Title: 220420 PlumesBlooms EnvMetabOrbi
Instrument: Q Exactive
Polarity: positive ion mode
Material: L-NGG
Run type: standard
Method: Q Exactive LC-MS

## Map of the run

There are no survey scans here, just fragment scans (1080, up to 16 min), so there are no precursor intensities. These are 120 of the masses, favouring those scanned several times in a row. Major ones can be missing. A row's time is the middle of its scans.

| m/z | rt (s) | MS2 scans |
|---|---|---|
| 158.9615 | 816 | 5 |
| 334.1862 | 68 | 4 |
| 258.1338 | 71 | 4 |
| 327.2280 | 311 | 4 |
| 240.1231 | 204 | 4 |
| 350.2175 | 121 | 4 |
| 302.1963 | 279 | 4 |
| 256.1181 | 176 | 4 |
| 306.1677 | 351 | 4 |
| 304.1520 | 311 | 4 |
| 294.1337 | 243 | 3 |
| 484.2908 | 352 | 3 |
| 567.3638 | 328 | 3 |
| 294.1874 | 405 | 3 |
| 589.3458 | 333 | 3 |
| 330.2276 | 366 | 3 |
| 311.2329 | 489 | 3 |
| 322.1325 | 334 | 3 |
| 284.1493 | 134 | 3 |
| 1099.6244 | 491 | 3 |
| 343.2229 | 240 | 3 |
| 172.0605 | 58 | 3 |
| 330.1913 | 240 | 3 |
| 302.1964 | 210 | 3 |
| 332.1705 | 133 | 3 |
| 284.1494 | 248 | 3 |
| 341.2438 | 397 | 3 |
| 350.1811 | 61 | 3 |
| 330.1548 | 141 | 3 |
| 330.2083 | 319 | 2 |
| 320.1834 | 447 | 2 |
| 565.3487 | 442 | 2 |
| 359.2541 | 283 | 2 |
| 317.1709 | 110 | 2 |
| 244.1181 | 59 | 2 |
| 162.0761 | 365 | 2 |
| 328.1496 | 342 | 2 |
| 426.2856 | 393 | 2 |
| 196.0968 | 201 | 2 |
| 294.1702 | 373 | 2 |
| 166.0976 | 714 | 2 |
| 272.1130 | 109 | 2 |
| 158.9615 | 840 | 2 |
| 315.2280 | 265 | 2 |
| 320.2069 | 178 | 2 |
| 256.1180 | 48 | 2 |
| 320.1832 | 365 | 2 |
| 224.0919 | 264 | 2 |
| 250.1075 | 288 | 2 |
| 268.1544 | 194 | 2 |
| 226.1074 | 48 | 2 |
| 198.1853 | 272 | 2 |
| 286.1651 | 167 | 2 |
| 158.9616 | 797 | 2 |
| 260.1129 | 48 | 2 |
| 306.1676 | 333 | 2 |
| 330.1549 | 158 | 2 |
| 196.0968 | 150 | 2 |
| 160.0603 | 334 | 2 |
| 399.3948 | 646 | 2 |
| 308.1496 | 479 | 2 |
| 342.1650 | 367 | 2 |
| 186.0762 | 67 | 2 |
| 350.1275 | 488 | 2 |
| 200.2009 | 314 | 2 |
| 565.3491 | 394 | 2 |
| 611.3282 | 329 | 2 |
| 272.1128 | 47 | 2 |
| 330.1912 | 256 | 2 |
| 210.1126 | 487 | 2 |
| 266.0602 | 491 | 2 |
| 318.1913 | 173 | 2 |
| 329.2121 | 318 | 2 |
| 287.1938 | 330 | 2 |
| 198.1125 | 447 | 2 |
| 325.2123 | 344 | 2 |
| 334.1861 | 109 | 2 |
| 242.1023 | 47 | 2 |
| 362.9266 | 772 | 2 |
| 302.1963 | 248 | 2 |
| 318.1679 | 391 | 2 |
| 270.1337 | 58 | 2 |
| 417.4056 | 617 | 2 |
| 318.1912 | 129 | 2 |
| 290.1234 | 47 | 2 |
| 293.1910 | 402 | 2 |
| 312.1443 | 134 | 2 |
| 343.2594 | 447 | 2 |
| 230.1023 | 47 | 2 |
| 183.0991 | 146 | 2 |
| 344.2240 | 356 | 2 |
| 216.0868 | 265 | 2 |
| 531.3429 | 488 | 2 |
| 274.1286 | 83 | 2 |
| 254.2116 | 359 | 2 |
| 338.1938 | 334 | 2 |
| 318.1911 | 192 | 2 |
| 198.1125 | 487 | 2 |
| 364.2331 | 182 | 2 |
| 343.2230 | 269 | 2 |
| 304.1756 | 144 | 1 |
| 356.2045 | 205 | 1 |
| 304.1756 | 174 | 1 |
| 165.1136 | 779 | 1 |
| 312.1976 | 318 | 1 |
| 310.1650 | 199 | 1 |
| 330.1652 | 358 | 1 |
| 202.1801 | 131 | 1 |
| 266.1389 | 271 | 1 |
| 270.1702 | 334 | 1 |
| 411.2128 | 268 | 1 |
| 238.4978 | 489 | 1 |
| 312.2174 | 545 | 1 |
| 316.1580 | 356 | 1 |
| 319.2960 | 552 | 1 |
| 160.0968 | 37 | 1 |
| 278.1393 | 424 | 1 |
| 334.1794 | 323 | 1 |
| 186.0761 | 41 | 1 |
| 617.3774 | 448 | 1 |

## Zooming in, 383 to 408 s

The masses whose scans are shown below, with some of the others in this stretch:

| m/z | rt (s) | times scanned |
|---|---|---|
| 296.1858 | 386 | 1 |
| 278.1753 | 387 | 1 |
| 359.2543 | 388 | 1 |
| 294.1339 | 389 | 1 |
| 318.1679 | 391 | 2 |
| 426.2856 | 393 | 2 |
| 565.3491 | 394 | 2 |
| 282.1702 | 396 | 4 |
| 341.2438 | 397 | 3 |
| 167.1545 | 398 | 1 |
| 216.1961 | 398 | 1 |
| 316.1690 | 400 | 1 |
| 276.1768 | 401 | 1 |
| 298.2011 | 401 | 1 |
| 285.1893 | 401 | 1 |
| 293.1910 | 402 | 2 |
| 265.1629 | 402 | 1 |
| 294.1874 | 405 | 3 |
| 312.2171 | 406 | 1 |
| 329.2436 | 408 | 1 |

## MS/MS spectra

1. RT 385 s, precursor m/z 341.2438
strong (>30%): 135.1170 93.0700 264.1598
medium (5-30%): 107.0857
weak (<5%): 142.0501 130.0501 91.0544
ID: Tentative composition C18H33N2O4+. Confidence 0.81.
Peaks:
- 91.0544 = C7H7+
- 93.0700 = C7H9+
- 107.0857 = C8H11+
- 135.1170 = C10H15+
- 264.1598 = C15H22NO3+

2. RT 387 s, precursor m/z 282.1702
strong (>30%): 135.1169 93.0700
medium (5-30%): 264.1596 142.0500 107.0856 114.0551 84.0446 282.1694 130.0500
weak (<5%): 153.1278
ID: The ion is C15H24NO4+. Confidence 1.00.
Peaks:
- 84.0446 = C4H6NO+
- 93.0700 = C7H9+
- 107.0856 = C8H11+
- 114.0551 = C5H8NO2+
- 135.1169 = C10H15+
- 153.1278 = C10H17O+
- 264.1596 = C15H22NO3+ (H2O lost)
- 282.1694 = C15H24NO4+ precursor

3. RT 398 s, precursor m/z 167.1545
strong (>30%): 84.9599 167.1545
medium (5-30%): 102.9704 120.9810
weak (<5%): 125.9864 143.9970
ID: Tentative composition C10H19N2+. This spectrum alone may not be enough to confirm it. Much of the strong signal is not assigned to this ion.

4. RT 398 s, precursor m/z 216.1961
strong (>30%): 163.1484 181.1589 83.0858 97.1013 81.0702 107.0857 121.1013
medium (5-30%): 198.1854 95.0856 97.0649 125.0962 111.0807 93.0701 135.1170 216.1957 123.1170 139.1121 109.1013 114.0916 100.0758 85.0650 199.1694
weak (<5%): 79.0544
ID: The ion is C12H26NO2+. Confidence 1.00.
Peaks:
- 79.0544 = C6H7+
- 81.0702 = C6H9+
- 83.0858 = C6H11+
- 85.0650 = C5H9O+
- 93.0701 = C7H9+
- 95.0856 = C7H11+
- 97.0649 = C6H9O+
- 97.1013 = C7H13+
- 100.0758 = C5H10NO+
- 107.0857 = C8H11+
- 109.1013 = C8H13+
- 111.0807 = C7H11O+
- 114.0916 = C6H12NO+
- 121.1013 = C9H13+
- 123.1170 = C9H15+
- 135.1170 = C10H15+
- 139.1121 = C9H15O+
- 163.1484 = C12H19+ (2 H2O + NH3 lost)
- 181.1589 = C12H21O+ (H2O + NH3 lost)
- 198.1854 = C12H24NO+ (H2O lost)
- 199.1694 = C12H23O2+ (NH3 lost)
- 216.1957 = C12H26NO2+ precursor

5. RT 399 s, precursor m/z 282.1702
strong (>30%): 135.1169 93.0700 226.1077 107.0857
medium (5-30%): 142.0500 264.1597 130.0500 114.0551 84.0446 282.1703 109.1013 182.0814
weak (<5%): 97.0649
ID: The ion is C15H24NO4+. Confidence 1.00.
Peaks:
- 84.0446 = C4H6NO+
- 93.0700 = C7H9+
- 97.0649 = C6H9O+
- 107.0857 = C8H11+
- 109.1013 = C8H13+
- 114.0551 = C5H8NO2+
- 135.1169 = C10H15+
- 182.0814 = C9H12NO3+
- 226.1077 = C11H16NO4+ (C4H8 lost)
- 264.1597 = C15H22NO3+ (H2O lost)
- 282.1703 = C15H24NO4+ precursor

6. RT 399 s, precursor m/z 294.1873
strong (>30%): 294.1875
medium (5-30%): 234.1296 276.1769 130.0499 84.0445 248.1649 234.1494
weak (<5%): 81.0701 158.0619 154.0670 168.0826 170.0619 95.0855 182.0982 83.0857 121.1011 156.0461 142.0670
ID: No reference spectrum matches. No formula scored well. Mass differences fit H2O to 276.1769. Fragments with one fitting formula: 121.1011 C9H13+, 95.0855 C7H11+, 84.0445 C4H6NO+, 83.0857 C6H11+, 81.0701 C6H9+.

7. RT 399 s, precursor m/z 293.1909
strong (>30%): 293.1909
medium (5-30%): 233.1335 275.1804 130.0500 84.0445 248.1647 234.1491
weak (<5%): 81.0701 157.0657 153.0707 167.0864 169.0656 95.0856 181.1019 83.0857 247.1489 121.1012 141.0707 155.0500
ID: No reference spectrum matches. No formula scored well. Mass differences fit H2O to 275.1804. Fragments with one fitting formula: 167.0864 C13H11+, 121.1012 C9H13+, 95.0856 C7H11+, 84.0445 C4H6NO+, 83.0857 C6H11+, 81.0701 C6H9+.

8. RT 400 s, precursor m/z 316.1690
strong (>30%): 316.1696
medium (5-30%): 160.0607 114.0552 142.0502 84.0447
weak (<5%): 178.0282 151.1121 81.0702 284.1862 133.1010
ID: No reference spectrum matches. No formula scored well. Fragments with one fitting formula: 151.1121 C10H15O+, 133.1010 C10H13+, 114.0552 C5H8NO2+, 84.0447 C4H6NO+, 81.0702 C6H9+.

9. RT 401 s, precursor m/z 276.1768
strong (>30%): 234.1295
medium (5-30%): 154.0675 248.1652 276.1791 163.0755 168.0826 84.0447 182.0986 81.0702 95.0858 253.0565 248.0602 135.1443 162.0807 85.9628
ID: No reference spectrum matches. No formula scored well. Mass differences fit C3H6 to 234.1295. Fragments with one fitting formula: 95.0858 C7H11+, 81.0702 C6H9+.

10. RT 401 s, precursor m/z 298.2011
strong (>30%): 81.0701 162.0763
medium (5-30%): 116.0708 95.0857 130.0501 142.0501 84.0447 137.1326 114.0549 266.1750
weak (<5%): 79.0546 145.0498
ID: Likely formula C16H27NO4 ([M+H]+, ion C16H28NO4+). Confidence 0.97.
Peaks:
- 79.0546 = C6H7+
- 81.0701 = C6H9+
- 84.0447 = C4H6NO+
- 95.0857 = C7H11+
- 114.0549 = C5H8NO2+
- 116.0708 = C5H10NO2+
- 137.1326 = C10H17+
- 145.0498 = C6H9O4+
- 162.0763 = C6H12NO4+
- 266.1750 = C15H24NO3+ (CH4O lost)
Chance of each structure for C16H27NO4 [M+H]+:
- COC(=O)CCC(NCC=C(C)CCC=C(C)C)C(=O)O (in silico) (16%)
- not listed (84%)

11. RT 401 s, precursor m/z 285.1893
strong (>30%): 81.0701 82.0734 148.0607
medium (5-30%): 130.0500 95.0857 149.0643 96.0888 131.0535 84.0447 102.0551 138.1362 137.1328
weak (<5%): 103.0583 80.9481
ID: The ion is C15H26NO4+. The selected precursor is its M+1 isotope peak. Confidence 0.91.

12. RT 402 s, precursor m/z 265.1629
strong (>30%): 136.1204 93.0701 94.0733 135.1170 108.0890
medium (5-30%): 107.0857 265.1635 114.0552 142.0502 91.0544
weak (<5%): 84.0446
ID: The ion is C15H22NO3+. The selected precursor is its M+1 isotope peak.

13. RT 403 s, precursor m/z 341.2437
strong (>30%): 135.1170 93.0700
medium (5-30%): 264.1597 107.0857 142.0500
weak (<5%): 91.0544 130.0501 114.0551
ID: Tentative composition C18H33N2O4+. Confidence 0.81.
Peaks:
- 91.0544 = C7H7+
- 93.0700 = C7H9+
- 107.0857 = C8H11+
- 114.0551 = C5H8NO2+
- 135.1170 = C10H15+
- 264.1597 = C15H22NO3+

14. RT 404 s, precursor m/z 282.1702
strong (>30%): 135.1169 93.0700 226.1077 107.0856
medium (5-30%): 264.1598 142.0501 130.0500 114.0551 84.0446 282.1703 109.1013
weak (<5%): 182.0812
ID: The ion is C15H24NO4+. Confidence 1.00.
Peaks:
- 84.0446 = C4H6NO+
- 93.0700 = C7H9+
- 107.0856 = C8H11+
- 109.1013 = C8H13+
- 114.0551 = C5H8NO2+
- 135.1169 = C10H15+
- 182.0812 = C9H12NO3+
- 226.1077 = C11H16NO4+ (C4H8 lost)
- 264.1598 = C15H22NO3+ (H2O lost)
- 282.1703 = C15H24NO4+ precursor

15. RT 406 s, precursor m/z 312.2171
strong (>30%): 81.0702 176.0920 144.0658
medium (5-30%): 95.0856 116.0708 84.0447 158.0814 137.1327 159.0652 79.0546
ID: The ion is C17H30NO4+. Confidence 0.99.
Peaks:
- 79.0546 = C6H7+
- 81.0702 = C6H9+
- 84.0447 = C4H6NO+
- 95.0856 = C7H11+
- 116.0708 = C5H10NO2+
- 137.1327 = C10H17+
- 144.0658 = C6H10NO3+
- 158.0814 = C7H12NO3+
- 159.0652 = C7H11O4+
- 176.0920 = C7H14NO4+

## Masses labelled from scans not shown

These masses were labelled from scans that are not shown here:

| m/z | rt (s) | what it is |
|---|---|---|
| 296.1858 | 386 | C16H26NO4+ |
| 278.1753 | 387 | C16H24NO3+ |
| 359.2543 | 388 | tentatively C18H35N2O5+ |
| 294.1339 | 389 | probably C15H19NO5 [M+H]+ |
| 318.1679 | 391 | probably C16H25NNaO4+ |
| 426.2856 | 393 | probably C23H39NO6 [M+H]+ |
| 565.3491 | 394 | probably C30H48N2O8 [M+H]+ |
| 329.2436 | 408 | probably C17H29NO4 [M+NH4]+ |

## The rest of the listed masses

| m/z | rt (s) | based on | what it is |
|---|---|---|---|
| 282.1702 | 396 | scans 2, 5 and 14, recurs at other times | C15H24NO4+ (perhaps background, or a peak's tail) |
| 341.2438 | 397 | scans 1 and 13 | tentatively C18H33N2O4+ |
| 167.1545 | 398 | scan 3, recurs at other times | tentatively C10H19N2+ (the spectrum may be mixed) (perhaps background, or a peak's tail) |
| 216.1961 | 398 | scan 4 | C12H26NO2+ |
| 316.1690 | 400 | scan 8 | unassigned |
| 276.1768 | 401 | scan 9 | unassigned |
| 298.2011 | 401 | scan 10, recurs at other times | probably C16H27NO4 [M+H]+ (perhaps background, or a peak's tail) |
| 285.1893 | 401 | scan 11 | perhaps an isotope peak of C15H26NO4+ |
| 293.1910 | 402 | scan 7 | unassigned |
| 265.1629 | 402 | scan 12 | perhaps an isotope peak of C15H22NO3+ |
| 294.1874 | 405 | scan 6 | unassigned |
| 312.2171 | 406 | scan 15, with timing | probably [M+H]+ of the molecule that gives 329.2436 (C17H29NO4) |

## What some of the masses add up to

- At 408 s, 2 masses probably come from one molecule, C17H29NO4: 329.2436 [M+NH4]+ and 312.2171 [M+H]+.